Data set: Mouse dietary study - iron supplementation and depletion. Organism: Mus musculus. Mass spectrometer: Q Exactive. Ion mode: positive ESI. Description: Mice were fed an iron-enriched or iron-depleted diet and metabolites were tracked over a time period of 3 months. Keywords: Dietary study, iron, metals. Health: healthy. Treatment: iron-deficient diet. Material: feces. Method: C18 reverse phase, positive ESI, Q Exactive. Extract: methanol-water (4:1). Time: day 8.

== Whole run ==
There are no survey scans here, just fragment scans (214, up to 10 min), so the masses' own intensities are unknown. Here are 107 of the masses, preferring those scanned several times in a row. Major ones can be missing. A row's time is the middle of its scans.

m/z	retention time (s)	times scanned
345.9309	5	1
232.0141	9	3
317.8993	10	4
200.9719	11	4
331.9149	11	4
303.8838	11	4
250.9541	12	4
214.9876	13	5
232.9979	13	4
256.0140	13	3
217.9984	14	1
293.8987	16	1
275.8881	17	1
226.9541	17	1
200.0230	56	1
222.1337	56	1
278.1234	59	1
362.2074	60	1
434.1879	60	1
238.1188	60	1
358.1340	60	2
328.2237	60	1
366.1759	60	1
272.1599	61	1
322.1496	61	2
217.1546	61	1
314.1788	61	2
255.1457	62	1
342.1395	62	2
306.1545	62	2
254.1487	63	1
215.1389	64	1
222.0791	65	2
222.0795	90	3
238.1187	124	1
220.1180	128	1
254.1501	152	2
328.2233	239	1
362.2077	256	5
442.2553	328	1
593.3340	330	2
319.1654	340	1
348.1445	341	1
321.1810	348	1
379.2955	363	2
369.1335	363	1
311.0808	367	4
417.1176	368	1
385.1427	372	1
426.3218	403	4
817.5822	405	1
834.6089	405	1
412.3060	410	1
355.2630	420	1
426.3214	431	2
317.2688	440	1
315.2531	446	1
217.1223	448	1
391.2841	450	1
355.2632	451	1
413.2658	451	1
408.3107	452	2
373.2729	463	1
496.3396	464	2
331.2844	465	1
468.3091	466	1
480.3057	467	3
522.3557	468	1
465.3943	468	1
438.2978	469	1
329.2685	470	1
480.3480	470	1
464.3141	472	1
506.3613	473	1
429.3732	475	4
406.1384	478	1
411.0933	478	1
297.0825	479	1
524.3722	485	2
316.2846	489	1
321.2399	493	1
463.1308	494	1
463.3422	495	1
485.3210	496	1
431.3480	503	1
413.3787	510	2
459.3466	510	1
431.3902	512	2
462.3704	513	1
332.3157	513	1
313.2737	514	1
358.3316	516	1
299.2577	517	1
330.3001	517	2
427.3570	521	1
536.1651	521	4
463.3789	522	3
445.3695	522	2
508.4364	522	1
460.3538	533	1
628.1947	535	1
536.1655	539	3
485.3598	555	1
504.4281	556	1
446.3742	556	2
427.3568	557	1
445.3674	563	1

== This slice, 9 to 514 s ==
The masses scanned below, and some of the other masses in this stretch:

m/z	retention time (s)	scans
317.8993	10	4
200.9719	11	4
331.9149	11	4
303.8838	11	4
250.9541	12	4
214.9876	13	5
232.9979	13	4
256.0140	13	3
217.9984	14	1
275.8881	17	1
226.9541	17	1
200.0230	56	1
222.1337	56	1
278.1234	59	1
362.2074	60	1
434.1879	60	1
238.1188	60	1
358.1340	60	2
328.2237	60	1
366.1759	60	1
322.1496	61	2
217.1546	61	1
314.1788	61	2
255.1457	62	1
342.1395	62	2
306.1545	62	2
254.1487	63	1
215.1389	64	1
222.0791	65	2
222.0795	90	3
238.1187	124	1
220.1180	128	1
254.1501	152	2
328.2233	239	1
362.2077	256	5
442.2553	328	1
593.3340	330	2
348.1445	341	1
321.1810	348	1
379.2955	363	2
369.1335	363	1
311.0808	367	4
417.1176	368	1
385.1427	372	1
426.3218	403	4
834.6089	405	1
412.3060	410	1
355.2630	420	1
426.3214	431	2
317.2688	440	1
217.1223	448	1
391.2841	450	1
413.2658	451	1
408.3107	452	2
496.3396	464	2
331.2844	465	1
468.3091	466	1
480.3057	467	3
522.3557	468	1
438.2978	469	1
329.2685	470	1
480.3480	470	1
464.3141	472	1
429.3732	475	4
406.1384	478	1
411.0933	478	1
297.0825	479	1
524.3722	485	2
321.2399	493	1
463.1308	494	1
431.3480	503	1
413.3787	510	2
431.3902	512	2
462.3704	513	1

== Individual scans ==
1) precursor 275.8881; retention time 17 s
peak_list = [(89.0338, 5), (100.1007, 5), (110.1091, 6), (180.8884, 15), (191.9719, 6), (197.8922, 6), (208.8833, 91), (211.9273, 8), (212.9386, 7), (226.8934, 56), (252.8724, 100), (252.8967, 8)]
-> Reads as inorganic or metal-containing ion.

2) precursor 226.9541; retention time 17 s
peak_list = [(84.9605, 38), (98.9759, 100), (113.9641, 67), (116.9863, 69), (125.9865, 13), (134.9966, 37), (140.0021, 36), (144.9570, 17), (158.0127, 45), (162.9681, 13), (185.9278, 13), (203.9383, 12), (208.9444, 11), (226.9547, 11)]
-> Reads as salt cluster ion.

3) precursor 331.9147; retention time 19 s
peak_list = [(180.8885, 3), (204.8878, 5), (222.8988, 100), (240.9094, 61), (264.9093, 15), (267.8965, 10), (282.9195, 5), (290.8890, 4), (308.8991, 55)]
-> Reads as inorganic or metal-containing ion.

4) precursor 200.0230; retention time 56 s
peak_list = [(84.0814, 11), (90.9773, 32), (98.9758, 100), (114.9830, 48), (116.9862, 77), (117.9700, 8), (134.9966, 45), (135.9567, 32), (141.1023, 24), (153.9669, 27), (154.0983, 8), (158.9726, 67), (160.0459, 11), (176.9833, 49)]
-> Reads as inorganic or metal-containing ion.

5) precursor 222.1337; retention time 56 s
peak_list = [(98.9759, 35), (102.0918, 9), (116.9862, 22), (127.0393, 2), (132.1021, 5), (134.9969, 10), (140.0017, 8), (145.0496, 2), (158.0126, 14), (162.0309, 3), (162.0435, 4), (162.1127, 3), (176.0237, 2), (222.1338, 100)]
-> Fragments with one fitting formula: 162.1127 C7H16NO3+, 132.1021 C6H14NO2+, 102.0918 C5H12NO+. Formula: undetermined. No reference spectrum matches.

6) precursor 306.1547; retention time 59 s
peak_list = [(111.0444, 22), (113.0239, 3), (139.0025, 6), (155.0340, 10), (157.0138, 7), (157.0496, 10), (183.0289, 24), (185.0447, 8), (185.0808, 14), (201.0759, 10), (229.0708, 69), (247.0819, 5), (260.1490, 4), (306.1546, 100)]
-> Ion formula probably C13H24NO7+.
Peaks: 111.0444 C6H7O2+; 113.0239 C5H5O3+; 155.0340 C7H7O4+; 157.0138 C6H5O5+; 157.0496 C7H9O4+; 185.0808 C9H13O4+; 201.0759 C9H13O5+; 229.0708 C10H13O6+; 247.0819 C10H15O7+ loss of C3H9N; 260.1490 C12H22NO5+ loss of CH2O2; 306.1546 C13H24NO7+ (precursor)

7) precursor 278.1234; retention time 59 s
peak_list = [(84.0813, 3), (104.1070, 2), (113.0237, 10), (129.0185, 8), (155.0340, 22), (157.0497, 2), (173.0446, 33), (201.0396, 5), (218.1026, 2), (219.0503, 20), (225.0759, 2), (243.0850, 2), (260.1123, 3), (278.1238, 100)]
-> [M]+ of C11H20NO7; best candidate, uncertain: C[N+](C)(C)CCOC(=O)CC(O)(CC(=O)O)C(=O)O.
Peaks: 84.0813 C5H10N+; 104.1070 C5H14NO+; 113.0237 C5H5O3+; 129.0185 C5H5O4+; 157.0497 C7H9O4+; 173.0446 C7H9O5+; 201.0396 C8H9O6+; 218.1026 C9H16NO5+ loss of C2H4O2; 219.0503 C8H11O7+ loss of C3H9N; 225.0759 C11H13O5+ loss of 2 H2O + NH3; 260.1123 C11H18NO6+ loss of H2O; 278.1238 C11H20NO7+ (precursor)
Structure candidates for C11H20NO7 [M]+, most likely first: C[N+](C)(C)CCOC(=O)CC(O)(CC(=O)O)C(=O)O (58%); C[N+](C)(C)CCOC(=O)C(O)(CC(=O)O)CC(=O)O (12%); C[N+](C)(C)CCOC(=O)CC(C(=O)O)C(O)C(=O)O (6%); not listed (24%)

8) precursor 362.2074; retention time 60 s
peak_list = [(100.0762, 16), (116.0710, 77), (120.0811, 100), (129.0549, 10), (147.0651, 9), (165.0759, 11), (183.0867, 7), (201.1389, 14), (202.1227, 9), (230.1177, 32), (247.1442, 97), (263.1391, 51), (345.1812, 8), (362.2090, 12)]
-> Tentatively Val-Phe-Pro, CC(C)C(N)C(=O)NC(Cc1ccccc1)C(=O)N1CCCC1C(=O)O or a related isomer (C19H27N3O4, [M+H]+). Likely class: Carboxylic acids and derivatives.
Peaks: 100.0762 C5H10NO+; 116.0710 C5H10NO2+; 120.0811 C8H10N+; 129.0549 C6H9O3+; 147.0651 C6H11O4+; 201.1389 C13H17N2+; 202.1227 C13H16NO+; 230.1177 C14H16NO2+; 247.1442 C14H19N2O2+; 263.1391 C14H19N2O3+ loss of C5H9NO; 345.1812 C19H25N2O4+ loss of NH3; 362.2090 C19H28N3O4+ (precursor)

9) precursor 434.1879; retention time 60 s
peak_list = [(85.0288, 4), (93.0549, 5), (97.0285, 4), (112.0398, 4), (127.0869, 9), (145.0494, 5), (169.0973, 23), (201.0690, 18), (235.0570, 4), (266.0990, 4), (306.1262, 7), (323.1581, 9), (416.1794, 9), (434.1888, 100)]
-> Mass differences fit H2O to 416.1794. Fragments with one fitting formula: 169.0973 C8H13N2O2+, 127.0869 C6H11N2O+, 112.0398 C5H6NO2+, 97.0285 C5H5O2+, 93.0549 C3H9O3+, 85.0288 C4H5O2+. Formula: undetermined. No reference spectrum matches.

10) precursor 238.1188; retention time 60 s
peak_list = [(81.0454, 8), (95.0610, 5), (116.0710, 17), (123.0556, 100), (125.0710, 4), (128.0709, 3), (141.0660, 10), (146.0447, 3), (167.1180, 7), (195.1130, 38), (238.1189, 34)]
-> C11H16N3O3+; most likely C11H15N3O3 as [M+H]+. No structure assigned. Likely class: Carboxylic acids and derivatives.
Peaks: 81.0454 C4H5N2+; 95.0610 C5H7N2+; 116.0710 C5H10NO2+; 123.0556 C6H7N2O+; 125.0710 C6H9N2O+; 141.0660 C6H9N2O2+ loss of C5H7NO; 167.1180 C9H15N2O+ loss of C2HNO2; 195.1130 C10H15N2O2+ loss of HNCO; 238.1189 C11H16N3O3+ (precursor)
Structure candidates for C11H15N3O3 [M+H]+, most likely first: O=C(O)C1CCCN1C(=O)CCc1c[nH]cn1 (in silico) (20%); not listed (80%)

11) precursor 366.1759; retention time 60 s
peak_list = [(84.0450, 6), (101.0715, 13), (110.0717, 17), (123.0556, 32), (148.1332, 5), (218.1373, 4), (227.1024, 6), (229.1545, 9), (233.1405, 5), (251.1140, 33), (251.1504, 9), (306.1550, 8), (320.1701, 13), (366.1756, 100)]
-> Mass differences fit CH2O2 to 320.1701, C2H4O2 to 306.1550. Fragments with one fitting formula: 148.1332 C7H18NO2+, 123.0556 C6H7N2O+, 110.0717 C5H8N3+, 101.0715 C4H9N2O+, 84.0450 C4H6NO+. Formula: undetermined. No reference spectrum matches.

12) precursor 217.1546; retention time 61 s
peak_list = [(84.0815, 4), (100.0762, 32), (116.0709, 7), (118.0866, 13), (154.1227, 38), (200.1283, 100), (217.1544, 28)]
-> C10H21N2O3+; most likely C10H20N2O3 as [M+H]+. No structure assigned. Likely class: Carboxylic acids and derivatives.
Peaks: 84.0815 C5H10N+; 100.0762 C5H10NO+; 116.0709 C5H10NO2+; 118.0866 C5H12NO2+ loss of C5H9NO; 154.1227 C9H16NO+ loss of CH5NO2; 200.1283 C10H18NO3+ loss of NH3; 217.1544 C10H21N2O3+ (precursor)
Structure candidates for C10H20N2O3 [M+H]+, most likely first: 2-(5-aminopentanoylamino)-3-methylbutanoic acid, CC(C)C(NC(=O)CCCCN)C(=O)O (15%); not listed (85%)

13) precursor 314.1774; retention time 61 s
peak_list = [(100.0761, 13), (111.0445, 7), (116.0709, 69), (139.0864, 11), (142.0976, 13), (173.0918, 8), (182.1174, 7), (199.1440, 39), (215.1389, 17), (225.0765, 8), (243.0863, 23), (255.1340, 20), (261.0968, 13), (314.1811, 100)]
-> Fragments with one fitting formula: 116.0709 C5H10NO2+, 111.0445 C6H7O2+, 100.0761 C5H10NO+. Formula: undetermined. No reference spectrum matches.

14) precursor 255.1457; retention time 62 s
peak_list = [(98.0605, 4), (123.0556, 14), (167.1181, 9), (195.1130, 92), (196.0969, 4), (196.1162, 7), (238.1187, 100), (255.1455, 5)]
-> Appears at about the same time as scan 10, and together they fit one molecule, C11H15N3O3, as [M+H]+ there and [M+NH4]+ here. So this ion is probably C11H19N4O3+.
Peaks: 123.0556 C6H7N2O+; 167.1181 C9H15N2O+ loss of C2H4N2O2; 195.1130 C10H15N2O2+ loss of CH4N2O; 196.0969 C10H14NO3+ loss of CH5N3; 238.1187 C11H16N3O3+ loss of NH3; 255.1455 C11H19N4O3+ (precursor)
Structure candidates for C11H18N4O3 [M+H]+, most likely first: NC(=O)NCCCC1NC(=O)C2CCCN2C1=O (in silico) (22%); not listed (78%)

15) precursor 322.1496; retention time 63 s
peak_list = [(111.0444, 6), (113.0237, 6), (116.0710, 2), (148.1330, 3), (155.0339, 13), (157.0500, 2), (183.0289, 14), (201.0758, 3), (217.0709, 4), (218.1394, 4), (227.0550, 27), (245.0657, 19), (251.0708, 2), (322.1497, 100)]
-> Ion formula probably C13H24NO8+.
Peaks: 111.0444 C6H7O2+; 113.0237 C5H5O3+; 116.0710 C5H10NO2+; 148.1330 C7H18NO2+; 155.0339 C7H7O4+; 157.0500 C7H9O4+; 201.0758 C9H13O5+; 217.0709 C9H13O6+; 218.1394 C10H20NO4+; 227.0550 C10H11O6+; 245.0657 C10H13O7+; 322.1497 C13H24NO8+ (precursor)

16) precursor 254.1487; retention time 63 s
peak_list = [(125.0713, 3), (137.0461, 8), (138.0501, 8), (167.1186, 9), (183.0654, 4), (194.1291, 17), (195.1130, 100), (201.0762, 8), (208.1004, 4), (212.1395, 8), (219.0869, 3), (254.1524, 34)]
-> Mass differences fit C2H4O2 to 194.1291. Fragments with one fitting formula: 167.1186 C9H15N2O+. Formula: undetermined. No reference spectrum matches.

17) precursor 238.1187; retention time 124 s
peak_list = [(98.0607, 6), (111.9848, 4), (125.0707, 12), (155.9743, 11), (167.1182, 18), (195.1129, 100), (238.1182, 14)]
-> Mass differences fit HNCO to 195.1129. Tentative formulas, best first: C11H16N3O3+ 0.80. The first would be C11H15N3O3 as [M+H]+. Assuming C11H16N3O3+: fragments: 195.1129 C10H15N2O2+, 167.1182 C9H15N2O+, 125.0707 C6H9N2O+, 98.0607 C5H8NO+. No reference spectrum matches.

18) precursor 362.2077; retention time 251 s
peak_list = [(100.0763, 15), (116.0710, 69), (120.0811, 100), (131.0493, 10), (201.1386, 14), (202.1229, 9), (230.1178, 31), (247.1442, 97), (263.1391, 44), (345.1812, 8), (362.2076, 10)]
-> Tentatively Val-Phe-Pro, CC(C)C(N)C(=O)NC(Cc1ccccc1)C(=O)N1CCCC1C(=O)O or a related isomer (C19H27N3O4, [M+H]+). Likely class: Carboxylic acids and derivatives.
Peaks: 100.0763 C5H10NO+; 116.0710 C5H10NO2+; 120.0811 C8H10N+; 131.0493 C9H7O+; 201.1386 C13H17N2+; 202.1229 C13H16NO+; 230.1178 C14H16NO2+; 247.1442 C14H19N2O2+; 263.1391 C14H19N2O3+ loss of C5H9NO; 345.1812 C19H25N2O4+ loss of NH3; 362.2076 C19H28N3O4+ (precursor)

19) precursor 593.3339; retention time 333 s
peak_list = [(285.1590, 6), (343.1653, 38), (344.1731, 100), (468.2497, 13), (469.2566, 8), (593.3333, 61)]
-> C33H45N4O6+; most likely C33H44N4O6 as [M+H]+. No structure assigned. Likely class: Tetrapyrroles and derivatives.
Peaks: 343.1653 C19H23N2O4+; 344.1731 C19H24N2O4+•; 468.2497 C26H34N3O5+; 593.3333 C33H45N4O6+ (precursor)
Structure candidates for C33H44N4O6 [M+H]+, most likely first: CCC1=C(C)C(Cc2[nH]c(C=C3N=C(CC4NC(=O)C(C)C4CC)C(C)=C3CCC(=O)O)c(CCC(=O)O)c2C)NC1=O (in silico) (16%); not listed (84%)

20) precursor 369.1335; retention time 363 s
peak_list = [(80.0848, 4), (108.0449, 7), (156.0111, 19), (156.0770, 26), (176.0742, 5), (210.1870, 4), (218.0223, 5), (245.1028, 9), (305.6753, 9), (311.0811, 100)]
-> Fragments with one fitting formula: 156.0770 C6H10N3O2+, 108.0449 C6H6NO+. Tentative formulas, best first: C14H21N6O4S+ 0.11. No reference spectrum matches.

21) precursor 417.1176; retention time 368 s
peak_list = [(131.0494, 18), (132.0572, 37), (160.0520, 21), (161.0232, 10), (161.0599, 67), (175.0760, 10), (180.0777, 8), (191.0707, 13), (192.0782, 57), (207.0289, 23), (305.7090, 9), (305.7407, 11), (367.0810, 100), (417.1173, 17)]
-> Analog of Cleomiscosin A (COc1cc(C2Oc3c(OC)cc4ccc(=O)oc4c3OC2CO)ccc1O); mass difference +30.0106, +CH2O. Likely C21H20O9, observed as [M+H]+. Treat the relationship as a lead only.
Peaks: 131.0494 C9H7O+; 132.0572 C9H8O+•; 160.0520 C10H8O2+•; 161.0232 C9H5O3+; 161.0599 C10H9O2+; 175.0760 C11H11O2+; 191.0707 C11H11O3+; 192.0782 C11H12O3+•; 207.0289 C10H7O5+; 367.0810 C20H15O7+; 417.1173 C21H21O9+ (precursor)

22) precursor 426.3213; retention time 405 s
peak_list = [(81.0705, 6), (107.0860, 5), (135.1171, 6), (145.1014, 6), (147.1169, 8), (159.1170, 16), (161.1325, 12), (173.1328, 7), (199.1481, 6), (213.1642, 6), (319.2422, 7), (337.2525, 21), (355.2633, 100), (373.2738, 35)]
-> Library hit: cholic acid; C24H40O5; [M+NH4]+; CC(CCC(=O)O)C1CCC2C3C(O)CC4CC(O)CCC4(C)C3CC(O)C12C. Compound class: Steroids and steroid derivatives.
Peaks: 81.0705 C6H9+; 107.0860 C8H11+; 135.1171 C10H15+; 145.1014 C11H13+; 147.1169 C11H15+; 159.1170 C12H15+; 161.1325 C12H17+; 173.1328 C13H17+; 199.1481 C15H19+; 213.1642 C16H21+; 337.2525 C24H33O+; 355.2633 C24H35O2+; 373.2738 C24H37O3+ loss of 2 H2O + NH3

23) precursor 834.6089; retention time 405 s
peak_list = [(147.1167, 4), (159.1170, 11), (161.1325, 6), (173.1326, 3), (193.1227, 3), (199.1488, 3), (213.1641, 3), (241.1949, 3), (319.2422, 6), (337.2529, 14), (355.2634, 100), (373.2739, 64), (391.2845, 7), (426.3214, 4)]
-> Appears at about the same time as scan 22, and together they fit one molecule, C24H40O5, as [M+NH4]+ there and [2M+NH4]+ here. The ion is then C48H84NO10+.
Peaks: 159.1170 C12H15+; 161.1325 C12H17+; 319.2422 C24H31+; 337.2529 C24H33O+; 355.2634 C24H35O2+; 373.2739 C24H37O3+; 391.2845 C24H39O4+; 426.3214 C24H44NO5+

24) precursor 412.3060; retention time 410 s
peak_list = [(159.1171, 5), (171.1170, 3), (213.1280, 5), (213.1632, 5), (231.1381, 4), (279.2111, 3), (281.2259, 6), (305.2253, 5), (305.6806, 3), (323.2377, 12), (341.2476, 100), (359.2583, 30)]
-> [M+NH4]+ of C23H38O5; best candidate, uncertain: Norcholic acid, CC(CC(=O)O)C1CCC2C3C(O)CC4CC(O)CCC4(C)C3CC(O)C12C. Likely class: Steroids and steroid derivatives.
Peaks: 159.1171 C12H15+; 213.1280 C15H17O+; 213.1632 C16H21+; 281.2259 C21H29+; 323.2377 C23H31O+; 341.2476 C23H33O2+; 359.2583 C23H35O3+ loss of 2 H2O + NH3
Structure candidates for C23H38O5 [M+NH4]+, most likely first: Norcholic acid, CC(CC(=O)O)C1CCC2C3C(O)CC4CC(O)CCC4(C)C3CC(O)C12C (53%); CC(CCC(=O)O)C1CCC2C1C(O)CC1C2C(O)CC2CC(O)CCC21C (8%); CC(CCC(=O)O)C1CCC2C3C(O)CC4CC(O)CCC4C3CC(O)C12C (5%); Noravicholic acid, CC(CC(=O)O)C1C(O)CC2C3C(O)CC4CC(O)CCC4(C)C3CCC21C (4%); CC(CCC(=O)O)C1C(O)CC2C1CCC1C2C(O)CC2CC(O)CCC21C (4%); not listed (26%)

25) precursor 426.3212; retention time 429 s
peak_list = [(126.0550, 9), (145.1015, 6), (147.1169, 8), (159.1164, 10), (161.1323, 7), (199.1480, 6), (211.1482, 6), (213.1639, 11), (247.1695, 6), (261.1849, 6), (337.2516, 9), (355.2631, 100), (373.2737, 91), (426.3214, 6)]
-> [M+NH4]+ of C24H40O5, probably Muricholic acid, CC(CCC(=O)O)C1CCC2C3C(O)C(O)C4CC(O)CCC4(C)C3CCC12C. Likely class: Steroids and steroid derivatives.
Peaks: 145.1015 C11H13+; 147.1169 C11H15+; 159.1164 C12H15+; 161.1323 C12H17+; 199.1480 C15H19+; 211.1482 C16H19+; 213.1639 C16H21+; 355.2631 C24H35O2+; 373.2737 C24H37O3+ loss of 2 H2O + NH3; 426.3214 C24H44NO5+ (precursor)
Structure candidates for C24H40O5 [M+NH4]+, most likely first: Muricholic acid, CC(CCC(=O)O)C1CCC2C3C(O)C(O)C4CC(O)CCC4(C)C3CCC12C (70%); CC(CCC(=O)O)C1CCC2C3C(O)CC4CC(O)CCC4(C)C3C(O)CC12C (5%); not listed (25%)

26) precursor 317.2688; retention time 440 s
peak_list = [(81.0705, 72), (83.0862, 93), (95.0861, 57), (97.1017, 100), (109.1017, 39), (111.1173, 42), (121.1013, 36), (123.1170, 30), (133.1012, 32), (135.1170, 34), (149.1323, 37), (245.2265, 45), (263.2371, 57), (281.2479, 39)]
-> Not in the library, but it fragments like 8-hydroxy-8-(3-octyloxiran-2-yl)octanoic acid (CCCCCCCCC1OC1C(O)CCCCCCC(=O)O) offset by +2.0157 = +H2. Formula C18H36O4, [M+H]+. Likely change: two more hydrogens (a reduced form). The scaffold is a hypothesis.
Peaks: 81.0705 C6H9+; 83.0862 C6H11+; 95.0861 C7H11+; 97.1017 C7H13+; 109.1017 C8H13+; 111.1173 C8H15+; 121.1013 C9H13+; 123.1170 C9H15+; 133.1012 C10H13+; 135.1170 C10H15+; 149.1323 C11H17+; 245.2265 C18H29+; 263.2371 C18H31O+ loss of 3 H2O; 281.2479 C18H33O2+ loss of 2 H2O

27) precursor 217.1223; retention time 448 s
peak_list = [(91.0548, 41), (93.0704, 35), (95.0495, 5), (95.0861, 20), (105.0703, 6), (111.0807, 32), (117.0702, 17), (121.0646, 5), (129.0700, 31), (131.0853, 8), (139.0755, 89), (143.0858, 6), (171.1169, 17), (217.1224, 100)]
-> Ion formula C14H17O2+; adduct and structure open.
Peaks: 91.0548 C7H7+; 93.0704 C7H9+; 95.0495 C6H7O+; 95.0861 C7H11+; 105.0703 C8H9+; 111.0807 C7H11O+; 117.0702 C9H9+; 121.0646 C8H9O+ loss of C6H8O; 129.0700 C10H9+ loss of C4H8O2; 131.0853 C10H11+ loss of C4H6O2; 139.0755 C8H11O2+ loss of C6H6; 143.0858 C11H11+ loss of C3H6O2; 171.1169 C13H15+ loss of CH2O2; 217.1224 C14H17O2+ (precursor)

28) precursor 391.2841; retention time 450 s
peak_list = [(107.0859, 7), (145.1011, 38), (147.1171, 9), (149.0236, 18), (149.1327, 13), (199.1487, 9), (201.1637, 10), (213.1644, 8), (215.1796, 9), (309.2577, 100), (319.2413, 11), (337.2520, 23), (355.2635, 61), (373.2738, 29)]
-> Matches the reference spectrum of 12-Ketolithocholic acid. Formula C24H38O4, ion [M+H]+, structure CC(CCC(=O)O)C1CCC2C3CCC4CC(O)CCC4(C)C3CC(=O)C12C. Regioisomers cannot be ruled out by MS2. (Steroids and steroid derivatives).
Peaks: 107.0859 C8H11+; 145.1011 C11H13+; 147.1171 C11H15+; 149.0236 C8H5O3+; 149.1327 C11H17+; 199.1487 C15H19+; 201.1637 C15H21+; 213.1644 C16H21+; 215.1796 C16H23+; 309.2577 C23H33+; 319.2413 C24H31+; 337.2520 C24H33O+ loss of 3 H2O; 355.2635 C24H35O2+ loss of 2 H2O; 373.2738 C24H37O3+ loss of H2O

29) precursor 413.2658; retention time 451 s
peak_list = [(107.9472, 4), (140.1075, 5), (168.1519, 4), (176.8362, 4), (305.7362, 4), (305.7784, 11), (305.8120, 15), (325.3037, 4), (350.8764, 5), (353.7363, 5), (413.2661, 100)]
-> Comes out with scan 28, and together they fit one molecule, C24H38O4, as [M+H]+ there and [M+Na]+ here. So this ion is probably C24H38NaO4+.

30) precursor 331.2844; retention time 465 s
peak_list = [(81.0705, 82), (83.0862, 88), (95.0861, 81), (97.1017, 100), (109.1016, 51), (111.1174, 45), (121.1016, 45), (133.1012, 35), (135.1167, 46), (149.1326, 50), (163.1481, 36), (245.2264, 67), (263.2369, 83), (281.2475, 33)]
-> C19H39O4+; most likely C19H38O4 as [M+H]+. No structure assigned. Likely class: Fatty Acyls.
Peaks: 81.0705 C6H9+; 83.0862 C6H11+; 95.0861 C7H11+; 97.1017 C7H13+; 109.1016 C8H13+; 111.1174 C8H15+; 121.1016 C9H13+; 133.1012 C10H13+; 135.1167 C10H15+; 149.1326 C11H17+; 163.1481 C12H19+; 245.2264 C18H29+; 263.2369 C18H31O+; 281.2475 C18H33O2+
Structure candidates for C19H38O4 [M+H]+, most likely first: methyl 10,18-dihydroxyoctadecanoate, COC(=O)CCCCCCCCC(O)CCCCCCCCO (17%); methyl 9,18-dihydroxyoctadecanoate, COC(=O)CCCCCCCC(O)CCCCCCCCCO (16%); methyl 9,10-dihydroxyoctadecanoate, CCCCCCCCC(O)C(O)CCCCCCCC(=O)OC (6%); not listed (61%)

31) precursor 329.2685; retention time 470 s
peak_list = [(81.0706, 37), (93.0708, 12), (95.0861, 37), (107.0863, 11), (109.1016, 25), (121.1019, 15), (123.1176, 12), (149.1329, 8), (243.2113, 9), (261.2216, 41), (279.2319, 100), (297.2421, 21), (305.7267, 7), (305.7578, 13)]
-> C19H37O4+; most likely C19H36O4 as [M+H]+. No structure assigned.
Peaks: 81.0706 C6H9+; 93.0708 C7H9+; 95.0861 C7H11+; 107.0863 C8H11+; 109.1016 C8H13+; 121.1019 C9H13+; 123.1176 C9H15+; 149.1329 C11H17+; 243.2113 C18H27+; 261.2216 C18H29O+; 279.2319 C18H31O2+; 297.2421 C18H33O3+ loss of CH4O

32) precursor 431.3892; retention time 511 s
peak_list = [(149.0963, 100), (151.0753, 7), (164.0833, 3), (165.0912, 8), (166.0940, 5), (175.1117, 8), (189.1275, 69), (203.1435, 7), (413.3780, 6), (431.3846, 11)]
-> Ion formula C29H51O2+; adduct and structure open. Likely class: Prenol lipids.
Peaks: 149.0963 C10H13O+; 151.0753 C9H11O2+; 165.0912 C10H13O2+; 175.1117 C12H15O+; 189.1275 C13H17O+; 203.1435 C14H19O+; 413.3780 C29H49O+ loss of H2O; 431.3846 C29H51O2+ (precursor)

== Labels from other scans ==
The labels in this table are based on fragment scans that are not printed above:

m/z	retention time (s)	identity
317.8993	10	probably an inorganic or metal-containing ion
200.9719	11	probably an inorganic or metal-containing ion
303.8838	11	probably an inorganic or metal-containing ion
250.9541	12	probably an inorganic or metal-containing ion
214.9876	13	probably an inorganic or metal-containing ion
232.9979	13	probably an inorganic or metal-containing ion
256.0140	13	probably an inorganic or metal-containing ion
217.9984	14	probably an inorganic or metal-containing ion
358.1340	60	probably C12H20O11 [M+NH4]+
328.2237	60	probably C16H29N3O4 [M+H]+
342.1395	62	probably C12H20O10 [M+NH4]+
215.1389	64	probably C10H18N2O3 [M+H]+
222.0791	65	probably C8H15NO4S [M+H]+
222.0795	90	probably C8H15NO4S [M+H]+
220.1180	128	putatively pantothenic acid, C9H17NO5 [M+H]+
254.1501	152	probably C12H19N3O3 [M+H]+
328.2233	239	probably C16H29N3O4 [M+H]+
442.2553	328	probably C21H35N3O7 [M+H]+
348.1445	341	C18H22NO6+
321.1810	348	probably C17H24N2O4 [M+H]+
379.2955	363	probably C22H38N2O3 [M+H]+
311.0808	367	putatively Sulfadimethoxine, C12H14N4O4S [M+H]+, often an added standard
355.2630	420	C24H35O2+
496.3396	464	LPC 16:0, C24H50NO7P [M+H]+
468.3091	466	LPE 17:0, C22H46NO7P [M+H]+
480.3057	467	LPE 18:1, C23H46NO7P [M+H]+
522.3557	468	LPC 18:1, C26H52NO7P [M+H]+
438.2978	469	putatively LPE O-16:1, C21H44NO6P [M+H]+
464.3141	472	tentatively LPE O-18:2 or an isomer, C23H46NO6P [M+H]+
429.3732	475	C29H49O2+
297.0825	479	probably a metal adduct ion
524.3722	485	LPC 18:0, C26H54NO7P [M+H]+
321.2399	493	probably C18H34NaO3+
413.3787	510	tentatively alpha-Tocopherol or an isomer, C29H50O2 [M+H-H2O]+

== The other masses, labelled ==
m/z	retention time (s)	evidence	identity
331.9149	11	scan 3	probably an inorganic or metal-containing ion
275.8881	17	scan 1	probably an inorganic or metal-containing ion
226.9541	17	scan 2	probably a salt cluster ion
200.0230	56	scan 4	probably an inorganic or metal-containing ion
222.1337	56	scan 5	unknown
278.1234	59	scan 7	tentatively C[N+](C)(C)CCOC(=O)CC(O)(CC(=O)O)C(=O)O, C11H20NO7 [M]+
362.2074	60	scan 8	tentatively Val-Phe-Pro or an isomer, C19H27N3O4 [M+H]+
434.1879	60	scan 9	unknown
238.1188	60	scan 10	probably C11H15N3O3 [M+H]+
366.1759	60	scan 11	unknown
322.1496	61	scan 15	tentatively C13H24NO8+
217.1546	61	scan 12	probably C10H20N2O3 [M+H]+
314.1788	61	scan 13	unknown
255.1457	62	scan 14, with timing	probably [M+NH4]+ of the molecule that gives 238.1188 (C11H15N3O3)
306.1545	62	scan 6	tentatively C13H24NO7+
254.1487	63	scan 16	unknown
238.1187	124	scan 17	unknown
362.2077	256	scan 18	tentatively Val-Phe-Pro or an isomer, C19H27N3O4 [M+H]+
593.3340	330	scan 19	probably C33H44N4O6 [M+H]+
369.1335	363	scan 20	unknown
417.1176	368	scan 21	probably C21H20O9 [M+H]+
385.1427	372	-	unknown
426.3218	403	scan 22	putatively cholic acid, C24H40O5 [M+NH4]+
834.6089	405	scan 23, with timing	probably [2M+NH4]+ of the molecule that gives 426.3218 (putatively cholic acid)
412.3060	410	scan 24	tentatively Norcholic acid, C23H38O5 [M+NH4]+
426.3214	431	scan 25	likely Muricholic acid, C24H40O5 [M+NH4]+
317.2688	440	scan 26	probably C18H36O4 [M+H]+
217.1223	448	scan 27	C14H17O2+
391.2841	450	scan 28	putatively 12-Ketolithocholic acid, C24H38O4 [M+H]+
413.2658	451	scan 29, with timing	probably [M+Na]+ of the molecule that gives 391.2841 (putatively 12-Ketolithocholic acid)
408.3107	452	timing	probably [M+NH4]+ of the molecule that gives 391.2841 (putatively 12-Ketolithocholic acid)
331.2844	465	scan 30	probably C19H38O4 [M+H]+
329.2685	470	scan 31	probably C19H36O4 [M+H]+
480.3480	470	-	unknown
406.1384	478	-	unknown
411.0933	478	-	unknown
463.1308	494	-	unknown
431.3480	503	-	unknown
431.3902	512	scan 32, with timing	probably [M+H]+ of the molecule that gives 413.3787 (tentatively alpha-Tocopherol or an isomer)
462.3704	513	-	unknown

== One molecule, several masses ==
- At 60 s, 2 masses probably come from one molecule, C11H15N3O3: 238.1188 [M+H]+ and 255.1457 [M+NH4]+.
- At 403 s, 2 masses probably come from one molecule, putatively cholic acid (C24H40O5): 426.3218 [M+NH4]+ and 834.6089 [2M+NH4]+.
- At 450 s, 3 masses probably come from one molecule, putatively 12-Ketolithocholic acid (C24H38O4): 391.2841 [M+H]+, 413.2658 [M+Na]+ and 408.3107 [M+NH4]+.
- At 510 s, 2 masses probably come from one molecule, tentatively alpha-Tocopherol or an isomer (C29H50O2): 413.3787 [M+H-H2O]+ and 431.3902 [M+H]+.